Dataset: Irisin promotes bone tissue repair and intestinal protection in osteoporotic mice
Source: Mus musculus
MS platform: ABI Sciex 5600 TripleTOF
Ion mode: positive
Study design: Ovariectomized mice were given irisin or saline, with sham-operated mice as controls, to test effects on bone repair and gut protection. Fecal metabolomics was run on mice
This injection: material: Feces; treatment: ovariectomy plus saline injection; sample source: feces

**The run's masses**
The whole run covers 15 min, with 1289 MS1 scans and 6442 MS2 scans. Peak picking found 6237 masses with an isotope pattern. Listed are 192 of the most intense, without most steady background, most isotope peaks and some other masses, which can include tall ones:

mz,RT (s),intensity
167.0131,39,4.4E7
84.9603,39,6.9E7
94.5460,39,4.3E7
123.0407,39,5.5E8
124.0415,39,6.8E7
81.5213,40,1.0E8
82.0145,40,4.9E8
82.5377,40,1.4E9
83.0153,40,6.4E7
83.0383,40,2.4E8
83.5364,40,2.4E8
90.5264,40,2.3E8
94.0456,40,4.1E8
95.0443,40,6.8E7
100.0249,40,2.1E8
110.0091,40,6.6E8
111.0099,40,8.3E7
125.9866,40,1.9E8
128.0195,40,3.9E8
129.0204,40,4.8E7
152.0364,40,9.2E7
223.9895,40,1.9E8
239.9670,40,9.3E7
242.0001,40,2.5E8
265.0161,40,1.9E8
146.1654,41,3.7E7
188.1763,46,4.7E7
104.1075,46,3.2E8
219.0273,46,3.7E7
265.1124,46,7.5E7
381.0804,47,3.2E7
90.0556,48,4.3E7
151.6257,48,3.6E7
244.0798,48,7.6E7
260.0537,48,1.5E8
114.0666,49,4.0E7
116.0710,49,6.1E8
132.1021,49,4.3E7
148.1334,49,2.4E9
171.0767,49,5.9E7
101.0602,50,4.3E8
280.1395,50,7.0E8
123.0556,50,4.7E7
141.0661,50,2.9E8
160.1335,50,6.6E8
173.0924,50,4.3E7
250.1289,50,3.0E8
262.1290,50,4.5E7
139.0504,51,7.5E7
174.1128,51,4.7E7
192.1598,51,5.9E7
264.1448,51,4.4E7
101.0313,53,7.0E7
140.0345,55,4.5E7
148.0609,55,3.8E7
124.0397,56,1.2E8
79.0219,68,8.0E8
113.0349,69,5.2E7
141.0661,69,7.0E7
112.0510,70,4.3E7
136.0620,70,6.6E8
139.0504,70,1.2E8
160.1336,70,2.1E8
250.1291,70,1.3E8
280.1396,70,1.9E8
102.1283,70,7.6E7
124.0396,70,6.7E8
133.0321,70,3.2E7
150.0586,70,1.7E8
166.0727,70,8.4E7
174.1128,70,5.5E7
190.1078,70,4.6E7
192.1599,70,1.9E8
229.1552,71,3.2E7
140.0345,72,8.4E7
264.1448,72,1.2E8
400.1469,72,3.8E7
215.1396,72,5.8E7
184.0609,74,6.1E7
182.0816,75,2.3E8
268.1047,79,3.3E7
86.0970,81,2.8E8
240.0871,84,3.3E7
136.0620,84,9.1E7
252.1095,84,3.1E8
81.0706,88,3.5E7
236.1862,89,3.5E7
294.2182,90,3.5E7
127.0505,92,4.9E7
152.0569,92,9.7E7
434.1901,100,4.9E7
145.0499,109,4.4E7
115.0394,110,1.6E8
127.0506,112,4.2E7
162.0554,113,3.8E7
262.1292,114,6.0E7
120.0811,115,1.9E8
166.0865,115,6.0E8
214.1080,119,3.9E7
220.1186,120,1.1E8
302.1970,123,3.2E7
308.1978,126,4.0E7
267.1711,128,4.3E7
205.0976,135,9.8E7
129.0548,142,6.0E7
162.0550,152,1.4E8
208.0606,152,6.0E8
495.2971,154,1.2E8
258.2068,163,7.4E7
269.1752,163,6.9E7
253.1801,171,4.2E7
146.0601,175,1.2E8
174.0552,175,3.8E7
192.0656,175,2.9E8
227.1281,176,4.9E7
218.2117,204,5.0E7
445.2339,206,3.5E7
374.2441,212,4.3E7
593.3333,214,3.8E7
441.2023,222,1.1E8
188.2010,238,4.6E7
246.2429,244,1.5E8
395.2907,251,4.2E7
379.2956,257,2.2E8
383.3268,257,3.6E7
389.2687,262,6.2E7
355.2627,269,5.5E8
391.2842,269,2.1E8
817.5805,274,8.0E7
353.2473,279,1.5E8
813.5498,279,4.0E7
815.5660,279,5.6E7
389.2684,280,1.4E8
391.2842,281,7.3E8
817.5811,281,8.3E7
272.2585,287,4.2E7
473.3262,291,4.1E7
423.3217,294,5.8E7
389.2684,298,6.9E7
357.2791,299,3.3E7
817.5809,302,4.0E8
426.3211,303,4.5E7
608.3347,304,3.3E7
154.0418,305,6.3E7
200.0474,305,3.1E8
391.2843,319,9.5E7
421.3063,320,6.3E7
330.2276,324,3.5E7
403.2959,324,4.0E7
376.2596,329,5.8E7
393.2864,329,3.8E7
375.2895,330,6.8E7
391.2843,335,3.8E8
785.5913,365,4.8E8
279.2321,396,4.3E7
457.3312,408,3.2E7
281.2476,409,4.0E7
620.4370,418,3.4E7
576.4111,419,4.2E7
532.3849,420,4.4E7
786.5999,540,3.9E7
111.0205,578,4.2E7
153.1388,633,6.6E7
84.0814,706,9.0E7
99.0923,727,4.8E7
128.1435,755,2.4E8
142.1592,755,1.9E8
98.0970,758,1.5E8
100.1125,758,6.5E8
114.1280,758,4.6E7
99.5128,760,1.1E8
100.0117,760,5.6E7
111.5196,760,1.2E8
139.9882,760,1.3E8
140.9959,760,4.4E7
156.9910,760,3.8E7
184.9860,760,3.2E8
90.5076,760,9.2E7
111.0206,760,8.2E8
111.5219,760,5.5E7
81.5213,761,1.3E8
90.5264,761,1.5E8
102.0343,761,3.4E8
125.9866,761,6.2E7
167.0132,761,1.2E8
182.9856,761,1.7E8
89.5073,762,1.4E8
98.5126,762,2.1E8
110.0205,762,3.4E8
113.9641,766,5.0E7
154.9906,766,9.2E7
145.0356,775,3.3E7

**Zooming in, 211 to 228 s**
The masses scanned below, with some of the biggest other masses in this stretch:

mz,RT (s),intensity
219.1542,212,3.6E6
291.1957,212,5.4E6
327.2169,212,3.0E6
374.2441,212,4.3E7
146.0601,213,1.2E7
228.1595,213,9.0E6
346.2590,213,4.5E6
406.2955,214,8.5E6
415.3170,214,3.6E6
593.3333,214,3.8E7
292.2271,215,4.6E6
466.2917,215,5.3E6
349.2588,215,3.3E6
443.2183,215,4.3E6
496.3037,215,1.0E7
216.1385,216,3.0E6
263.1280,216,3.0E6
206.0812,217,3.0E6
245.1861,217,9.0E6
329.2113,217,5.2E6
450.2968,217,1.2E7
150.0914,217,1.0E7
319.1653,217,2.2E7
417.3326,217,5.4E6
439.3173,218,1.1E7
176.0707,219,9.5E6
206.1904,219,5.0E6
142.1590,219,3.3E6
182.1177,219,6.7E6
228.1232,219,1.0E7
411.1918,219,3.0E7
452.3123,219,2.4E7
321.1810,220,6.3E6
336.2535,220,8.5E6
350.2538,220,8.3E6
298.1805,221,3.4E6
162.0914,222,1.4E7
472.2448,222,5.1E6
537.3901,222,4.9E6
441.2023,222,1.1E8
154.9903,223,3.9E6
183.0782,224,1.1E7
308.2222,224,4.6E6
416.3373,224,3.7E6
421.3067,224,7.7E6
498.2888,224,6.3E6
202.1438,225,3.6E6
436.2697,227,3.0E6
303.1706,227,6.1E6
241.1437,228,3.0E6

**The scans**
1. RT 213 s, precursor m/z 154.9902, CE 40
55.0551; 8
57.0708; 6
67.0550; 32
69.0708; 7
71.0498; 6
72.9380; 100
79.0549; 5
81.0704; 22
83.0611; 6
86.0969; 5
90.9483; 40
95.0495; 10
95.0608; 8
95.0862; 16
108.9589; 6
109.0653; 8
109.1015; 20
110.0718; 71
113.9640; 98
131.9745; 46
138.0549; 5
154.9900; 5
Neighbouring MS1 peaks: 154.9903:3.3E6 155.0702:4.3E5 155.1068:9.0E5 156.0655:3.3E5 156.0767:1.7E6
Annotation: Reads as iron adduct ion (FeC4H7N2O+).

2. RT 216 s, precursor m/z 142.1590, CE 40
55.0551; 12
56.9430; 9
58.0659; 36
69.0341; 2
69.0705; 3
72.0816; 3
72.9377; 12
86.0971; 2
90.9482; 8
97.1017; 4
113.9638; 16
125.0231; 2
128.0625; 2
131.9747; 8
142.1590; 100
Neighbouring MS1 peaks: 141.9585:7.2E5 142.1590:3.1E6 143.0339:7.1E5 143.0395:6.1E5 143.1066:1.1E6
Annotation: The ion is C9H20N+.

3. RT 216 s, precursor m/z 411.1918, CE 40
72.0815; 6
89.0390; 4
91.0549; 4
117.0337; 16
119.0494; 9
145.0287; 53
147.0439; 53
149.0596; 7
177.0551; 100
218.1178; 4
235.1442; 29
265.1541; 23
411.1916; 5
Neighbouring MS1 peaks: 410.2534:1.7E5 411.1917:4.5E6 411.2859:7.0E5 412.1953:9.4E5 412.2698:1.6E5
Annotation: Likely COc1cc(C=CC(=O)NCCCCNC(=O)C=Cc2ccc(O)cc2)ccc1O (C23H26N2O5, [M+H]+). Class: Cinnamic acids and derivatives.
Ranked candidates for C23H26N2O5 [M+H]+:
  COc1cc(C=CC(=O)NCCCCNC(=O)C=Cc2ccc(O)cc2)ccc1O, p=73%
  Coumaroyl feruloylputrescine, COc1cc(C=CC(=O)N(CCCCN)C(=O)C=Cc2ccc(O)cc2)ccc1O, p=4%
  not listed, p=23%

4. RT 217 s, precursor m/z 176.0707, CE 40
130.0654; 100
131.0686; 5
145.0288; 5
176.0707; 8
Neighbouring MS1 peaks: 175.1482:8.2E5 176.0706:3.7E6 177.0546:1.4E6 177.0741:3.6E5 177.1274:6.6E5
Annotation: Mass differences fit CH2O2 to 130.0654. Likely Indole-3-acetic acid, O=C(O)Cc1c[nH]c2ccccc12 (C10H9NO2, [M+H]+).
Ranked candidates for C10H9NO2 [M+H]+:
  Indole-3-acetic acid, O=C(O)Cc1c[nH]c2ccccc12, p=76%
  not listed, p=24%

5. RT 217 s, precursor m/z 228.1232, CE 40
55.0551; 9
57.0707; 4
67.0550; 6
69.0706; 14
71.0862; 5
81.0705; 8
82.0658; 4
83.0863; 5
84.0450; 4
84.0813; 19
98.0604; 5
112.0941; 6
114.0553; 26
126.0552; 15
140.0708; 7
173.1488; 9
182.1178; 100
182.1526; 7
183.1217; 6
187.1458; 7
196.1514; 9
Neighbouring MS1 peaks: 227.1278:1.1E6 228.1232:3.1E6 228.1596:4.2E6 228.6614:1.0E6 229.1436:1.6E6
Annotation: Ion C11H18NO4+, likely [M+H]+ of C11H17NO4; structure open. Class: Carboxylic acids and derivatives.
Ranked candidates for C11H17NO4 [M+H]+:
  2-(2,6-dioxopiperidin-1-yl)-4-methylpentanoic acid, CC(C)CC(C(=O)O)N1C(=O)CCCC1=O, p=14%
  2-(2,6-dioxopiperidin-1-yl)-3-methylpentanoic acid, CCC(C)C(C(=O)O)N1C(=O)CCCC1=O, p=14%
  2-(2,6-dioxopiperidin-1-yl)hexanoic acid, CCCCC(C(=O)O)N1C(=O)CCCC1=O, p=8%
  not listed, p=64%

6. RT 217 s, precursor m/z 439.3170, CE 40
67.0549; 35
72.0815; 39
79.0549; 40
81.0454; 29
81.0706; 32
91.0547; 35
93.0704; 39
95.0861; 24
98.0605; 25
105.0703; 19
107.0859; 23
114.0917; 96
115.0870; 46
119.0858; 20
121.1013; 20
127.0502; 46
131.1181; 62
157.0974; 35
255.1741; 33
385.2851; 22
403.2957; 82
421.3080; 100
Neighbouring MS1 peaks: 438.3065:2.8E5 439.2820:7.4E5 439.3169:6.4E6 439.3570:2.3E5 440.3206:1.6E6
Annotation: Ion C24H43N2O5+, likely [M+H]+ of C24H42N2O5; structure open.

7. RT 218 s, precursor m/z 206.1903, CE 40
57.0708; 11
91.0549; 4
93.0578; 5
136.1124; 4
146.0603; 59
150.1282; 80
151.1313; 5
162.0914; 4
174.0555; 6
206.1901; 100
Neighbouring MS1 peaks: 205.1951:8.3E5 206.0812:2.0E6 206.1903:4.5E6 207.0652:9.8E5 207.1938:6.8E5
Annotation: Ion C14H24N+, likely [M+H]+ of C14H23N; structure open.

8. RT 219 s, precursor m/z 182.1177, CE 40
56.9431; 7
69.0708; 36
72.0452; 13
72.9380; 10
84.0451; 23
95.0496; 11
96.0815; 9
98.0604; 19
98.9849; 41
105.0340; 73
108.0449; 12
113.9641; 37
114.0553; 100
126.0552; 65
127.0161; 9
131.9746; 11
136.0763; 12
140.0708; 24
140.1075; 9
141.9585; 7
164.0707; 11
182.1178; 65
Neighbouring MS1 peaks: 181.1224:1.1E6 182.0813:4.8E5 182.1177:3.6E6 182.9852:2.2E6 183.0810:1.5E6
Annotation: The ion is C10H16NO2+.

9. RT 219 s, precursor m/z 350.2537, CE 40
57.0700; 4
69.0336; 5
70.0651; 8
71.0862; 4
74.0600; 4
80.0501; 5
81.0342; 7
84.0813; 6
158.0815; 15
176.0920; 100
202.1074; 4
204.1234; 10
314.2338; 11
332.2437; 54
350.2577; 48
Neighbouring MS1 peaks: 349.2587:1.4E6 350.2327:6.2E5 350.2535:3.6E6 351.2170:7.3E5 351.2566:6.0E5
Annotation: Ion C17H36NO6+, likely [M+H]+ of C17H35NO6; structure open.
Ranked candidates for C17H35NO6 [M+H]+:
  CCCCCCCCOCCCN1C(O)C(O)C(O)C(O)C1CO (in silico), p=10%
  not listed, p=90%

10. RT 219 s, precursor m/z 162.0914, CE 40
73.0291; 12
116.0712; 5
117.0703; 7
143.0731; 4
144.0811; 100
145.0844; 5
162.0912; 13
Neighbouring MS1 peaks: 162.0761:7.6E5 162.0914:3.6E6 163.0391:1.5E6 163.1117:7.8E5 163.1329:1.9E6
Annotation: The ion is C10H12NO+. Class: Indoles and derivatives.

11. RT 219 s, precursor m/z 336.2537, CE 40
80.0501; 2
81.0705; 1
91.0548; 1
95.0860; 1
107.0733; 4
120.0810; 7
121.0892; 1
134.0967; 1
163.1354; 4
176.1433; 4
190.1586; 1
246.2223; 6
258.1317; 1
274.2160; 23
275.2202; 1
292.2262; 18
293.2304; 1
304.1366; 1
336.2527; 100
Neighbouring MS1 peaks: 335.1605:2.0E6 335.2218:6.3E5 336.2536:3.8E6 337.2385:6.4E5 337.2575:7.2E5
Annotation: The ion is C20H34NO3+.

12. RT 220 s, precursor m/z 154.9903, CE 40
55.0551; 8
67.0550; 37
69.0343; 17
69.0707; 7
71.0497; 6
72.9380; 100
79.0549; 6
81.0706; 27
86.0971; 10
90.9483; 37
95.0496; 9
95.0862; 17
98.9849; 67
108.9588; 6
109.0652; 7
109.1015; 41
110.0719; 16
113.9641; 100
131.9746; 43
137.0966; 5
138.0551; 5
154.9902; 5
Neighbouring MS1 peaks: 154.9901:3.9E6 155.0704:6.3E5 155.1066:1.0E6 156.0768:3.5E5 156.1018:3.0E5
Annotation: Likely inorganic or metal-containing ion.

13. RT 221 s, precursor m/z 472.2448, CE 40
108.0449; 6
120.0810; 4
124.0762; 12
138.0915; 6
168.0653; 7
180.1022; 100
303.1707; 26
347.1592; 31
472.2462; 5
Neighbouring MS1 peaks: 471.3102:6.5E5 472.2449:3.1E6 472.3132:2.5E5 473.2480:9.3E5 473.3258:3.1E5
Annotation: Small ions: 124.0762 C7H10NO+, 108.0449 C6H6NO+. No confident formula. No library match.

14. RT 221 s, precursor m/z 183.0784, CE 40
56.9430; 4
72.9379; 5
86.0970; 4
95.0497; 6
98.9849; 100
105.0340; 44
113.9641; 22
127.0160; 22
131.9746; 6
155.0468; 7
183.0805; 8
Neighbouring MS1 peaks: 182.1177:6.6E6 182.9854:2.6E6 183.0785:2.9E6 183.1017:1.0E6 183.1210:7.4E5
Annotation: Best structure, with high confidence: Triethyl phosphate, CCOP(=O)(OCC)OCC (C6H15O4P, [M+H]+). This scan alone may not settle the call. The spectrum may be mixed.
Ranked candidates for C6H15O4P [M+H]+:
  Triethyl phosphate, CCOP(=O)(OCC)OCC, p=91%
  not listed, p=9%

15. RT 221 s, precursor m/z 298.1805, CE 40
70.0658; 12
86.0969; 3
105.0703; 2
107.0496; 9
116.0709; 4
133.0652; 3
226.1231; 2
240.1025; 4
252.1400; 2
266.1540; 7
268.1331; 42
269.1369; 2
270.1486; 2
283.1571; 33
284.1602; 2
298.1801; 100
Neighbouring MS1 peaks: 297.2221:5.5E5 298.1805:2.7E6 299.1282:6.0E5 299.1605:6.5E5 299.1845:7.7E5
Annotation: The ion is C19H24NO2+.

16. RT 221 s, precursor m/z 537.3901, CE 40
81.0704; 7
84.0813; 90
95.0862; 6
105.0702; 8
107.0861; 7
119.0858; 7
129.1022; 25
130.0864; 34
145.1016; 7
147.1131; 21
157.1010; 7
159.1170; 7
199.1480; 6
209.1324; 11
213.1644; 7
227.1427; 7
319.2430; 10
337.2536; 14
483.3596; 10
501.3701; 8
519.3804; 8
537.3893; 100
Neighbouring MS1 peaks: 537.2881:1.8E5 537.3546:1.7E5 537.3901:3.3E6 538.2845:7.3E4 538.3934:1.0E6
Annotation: C30H52N2O6, seen as [M+H]+. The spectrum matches Lys-CA, C12CC(O)CCC1(C)C1CC(O)C3(C)C(C(C)CCC(=O)NC(CCCCN)C(=O)O)CCC3C1C(O)C2 (MSI level 2).

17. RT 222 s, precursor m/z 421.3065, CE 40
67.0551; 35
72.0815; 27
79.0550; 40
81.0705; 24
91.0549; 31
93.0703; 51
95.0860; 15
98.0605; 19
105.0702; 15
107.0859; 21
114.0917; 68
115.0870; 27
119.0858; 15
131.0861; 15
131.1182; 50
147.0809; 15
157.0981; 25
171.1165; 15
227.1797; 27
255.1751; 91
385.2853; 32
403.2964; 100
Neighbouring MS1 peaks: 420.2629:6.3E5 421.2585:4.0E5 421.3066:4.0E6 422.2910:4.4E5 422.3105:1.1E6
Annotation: Best ion formula, uncertain: C24H41N2O4+. Another ion of the same compound would help confirm this.

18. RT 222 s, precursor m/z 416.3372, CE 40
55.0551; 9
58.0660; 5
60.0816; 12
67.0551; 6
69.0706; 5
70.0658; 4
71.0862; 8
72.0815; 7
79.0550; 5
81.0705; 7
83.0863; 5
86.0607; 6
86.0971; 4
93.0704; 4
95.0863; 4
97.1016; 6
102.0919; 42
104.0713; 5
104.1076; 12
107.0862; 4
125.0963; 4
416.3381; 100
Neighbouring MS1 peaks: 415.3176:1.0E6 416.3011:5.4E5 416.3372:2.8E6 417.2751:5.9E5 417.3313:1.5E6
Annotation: Best ion formula, uncertain: C23H46NO5+.

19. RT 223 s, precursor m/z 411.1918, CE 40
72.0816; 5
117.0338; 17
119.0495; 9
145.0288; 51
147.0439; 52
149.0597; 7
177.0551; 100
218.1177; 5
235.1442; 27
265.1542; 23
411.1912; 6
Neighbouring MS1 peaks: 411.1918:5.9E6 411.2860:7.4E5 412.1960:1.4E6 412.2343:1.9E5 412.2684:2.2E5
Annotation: Likely COc1cc(C=CC(=O)NCCCCNC(=O)C=Cc2ccc(O)cc2)ccc1O (C23H26N2O5, [M+H]+). Class: Cinnamic acids and derivatives.
Ranked candidates for C23H26N2O5 [M+H]+:
  COc1cc(C=CC(=O)NCCCCNC(=O)C=Cc2ccc(O)cc2)ccc1O, p=73%
  Coumaroyl feruloylputrescine, COc1cc(C=CC(=O)N(CCCCN)C(=O)C=Cc2ccc(O)cc2)ccc1O, p=4%
  not listed, p=23%

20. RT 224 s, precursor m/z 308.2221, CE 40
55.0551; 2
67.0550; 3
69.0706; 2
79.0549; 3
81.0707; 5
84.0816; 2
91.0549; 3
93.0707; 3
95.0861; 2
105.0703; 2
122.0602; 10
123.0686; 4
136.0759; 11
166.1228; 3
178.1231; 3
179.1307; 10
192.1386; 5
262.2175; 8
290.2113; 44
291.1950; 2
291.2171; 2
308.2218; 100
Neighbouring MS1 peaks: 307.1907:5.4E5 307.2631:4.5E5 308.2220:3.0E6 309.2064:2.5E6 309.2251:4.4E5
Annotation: Ion C18H30NO3+, likely [M+H]+ of C18H29NO3; structure open. Class: Pyridines and derivatives.
Ranked candidates for C18H29NO3 [M+H]+:
  1-hydroxy-12-(5-hydroxy-6-methylpyridin-2-yl)dodecan-6-one, Cc1nc(CCCCCCC(=O)CCCCCO)ccc1O, p=7%
  CCCCCc1nc(CCCCCCCC(=O)O)ccc1O (in silico), p=6%
  not listed, p=87%

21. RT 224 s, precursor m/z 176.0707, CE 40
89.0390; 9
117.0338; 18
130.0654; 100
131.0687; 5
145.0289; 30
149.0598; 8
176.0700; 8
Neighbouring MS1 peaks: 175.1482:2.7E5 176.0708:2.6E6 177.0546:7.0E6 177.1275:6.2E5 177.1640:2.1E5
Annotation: Mass differences fit CH5N to 145.0289, CH2O2 to 130.0654. Tentatively Indole-3-acetic acid, O=C(O)Cc1c[nH]c2ccccc12 (C10H9NO2, [M+H]+). Class: Indoles and derivatives.
Ranked candidates for C10H9NO2 [M+H]+:
  Indole-3-acetic acid, O=C(O)Cc1c[nH]c2ccccc12, p=64%
  not listed, p=36%

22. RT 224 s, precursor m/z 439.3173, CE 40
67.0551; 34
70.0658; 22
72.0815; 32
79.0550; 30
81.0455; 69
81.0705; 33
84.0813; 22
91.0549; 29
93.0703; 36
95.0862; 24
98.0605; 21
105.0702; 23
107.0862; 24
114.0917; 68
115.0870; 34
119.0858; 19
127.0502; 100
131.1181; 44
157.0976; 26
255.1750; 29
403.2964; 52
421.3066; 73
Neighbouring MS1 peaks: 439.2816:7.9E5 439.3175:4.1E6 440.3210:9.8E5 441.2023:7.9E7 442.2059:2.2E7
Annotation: Mass differences fit H2O to 421.3066, 2 H2O to 403.2964. Ion C24H43N2O5+, likely [M+H]+ of C24H42N2O5; structure open.

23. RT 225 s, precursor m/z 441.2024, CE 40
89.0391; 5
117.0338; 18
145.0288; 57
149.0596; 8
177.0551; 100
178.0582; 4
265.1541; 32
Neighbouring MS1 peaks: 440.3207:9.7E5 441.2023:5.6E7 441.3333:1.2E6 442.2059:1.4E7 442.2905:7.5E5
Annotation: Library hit: Diferuloyl putrescine; C24H28N2O6; [M+H]+; COc1cc(C=CC(=O)NCCCCNC(=O)C=Cc2ccc(O)c(OC)c2)ccc1O.

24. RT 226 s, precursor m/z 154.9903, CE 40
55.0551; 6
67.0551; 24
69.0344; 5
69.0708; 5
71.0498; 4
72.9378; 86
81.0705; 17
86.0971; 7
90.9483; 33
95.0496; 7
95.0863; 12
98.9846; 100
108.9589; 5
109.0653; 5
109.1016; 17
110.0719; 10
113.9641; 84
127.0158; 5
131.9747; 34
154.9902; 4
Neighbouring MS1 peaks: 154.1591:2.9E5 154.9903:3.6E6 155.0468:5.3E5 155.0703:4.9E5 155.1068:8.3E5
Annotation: Likely inorganic or metal-containing ion.

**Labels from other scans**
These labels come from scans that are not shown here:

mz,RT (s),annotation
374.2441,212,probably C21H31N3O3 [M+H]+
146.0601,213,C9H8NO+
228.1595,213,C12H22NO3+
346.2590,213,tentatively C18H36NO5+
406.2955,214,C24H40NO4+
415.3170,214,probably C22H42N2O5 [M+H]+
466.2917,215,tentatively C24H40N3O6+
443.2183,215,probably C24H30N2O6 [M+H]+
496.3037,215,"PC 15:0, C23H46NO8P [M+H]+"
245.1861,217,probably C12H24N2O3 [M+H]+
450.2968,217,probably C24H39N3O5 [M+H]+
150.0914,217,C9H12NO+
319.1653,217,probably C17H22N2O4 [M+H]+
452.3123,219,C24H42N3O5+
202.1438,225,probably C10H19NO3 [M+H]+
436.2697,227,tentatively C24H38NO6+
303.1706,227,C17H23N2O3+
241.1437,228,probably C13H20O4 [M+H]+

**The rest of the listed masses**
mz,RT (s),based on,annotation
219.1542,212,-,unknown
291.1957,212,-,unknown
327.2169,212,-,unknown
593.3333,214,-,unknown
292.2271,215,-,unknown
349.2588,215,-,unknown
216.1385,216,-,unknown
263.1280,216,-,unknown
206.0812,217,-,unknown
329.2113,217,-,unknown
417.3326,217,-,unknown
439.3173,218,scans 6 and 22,probably C24H42N2O5 [M+H]+
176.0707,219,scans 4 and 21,"likely Indole-3-acetic acid, C10H9NO2 [M+H]+"
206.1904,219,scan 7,probably C14H23N [M+H]+
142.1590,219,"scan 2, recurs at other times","probably C9H20N+ (perhaps background, or a peak's tail)"
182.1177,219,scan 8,C10H16NO2+
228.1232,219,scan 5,probably C11H17NO4 [M+H]+
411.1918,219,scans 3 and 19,"likely COc1cc(C=CC(=O)NCCCCNC(=O)C=Cc2ccc(O)cc2)ccc1O, C23H26N2O5 [M+H]+"
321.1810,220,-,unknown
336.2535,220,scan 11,probably C20H34NO3+
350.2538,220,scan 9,probably C17H35NO6 [M+H]+
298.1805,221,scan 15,C19H24NO2+
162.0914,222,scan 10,C10H12NO+
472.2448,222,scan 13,unknown
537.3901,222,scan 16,"putatively Lys-CA, C30H52N2O6 [M+H]+"
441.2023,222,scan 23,"putatively Diferuloyl putrescine, C24H28N2O6 [M+H]+"
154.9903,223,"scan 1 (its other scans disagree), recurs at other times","probably an iron adduct ion (perhaps background, or a peak's tail)"
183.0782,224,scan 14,"likely Triethyl phosphate, C6H15O4P [M+H]+ (the spectrum may be mixed), usually a lab contaminant"
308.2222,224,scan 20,probably C18H29NO3 [M+H]+
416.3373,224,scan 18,tentatively C23H46NO5+
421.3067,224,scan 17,tentatively C24H41N2O4+
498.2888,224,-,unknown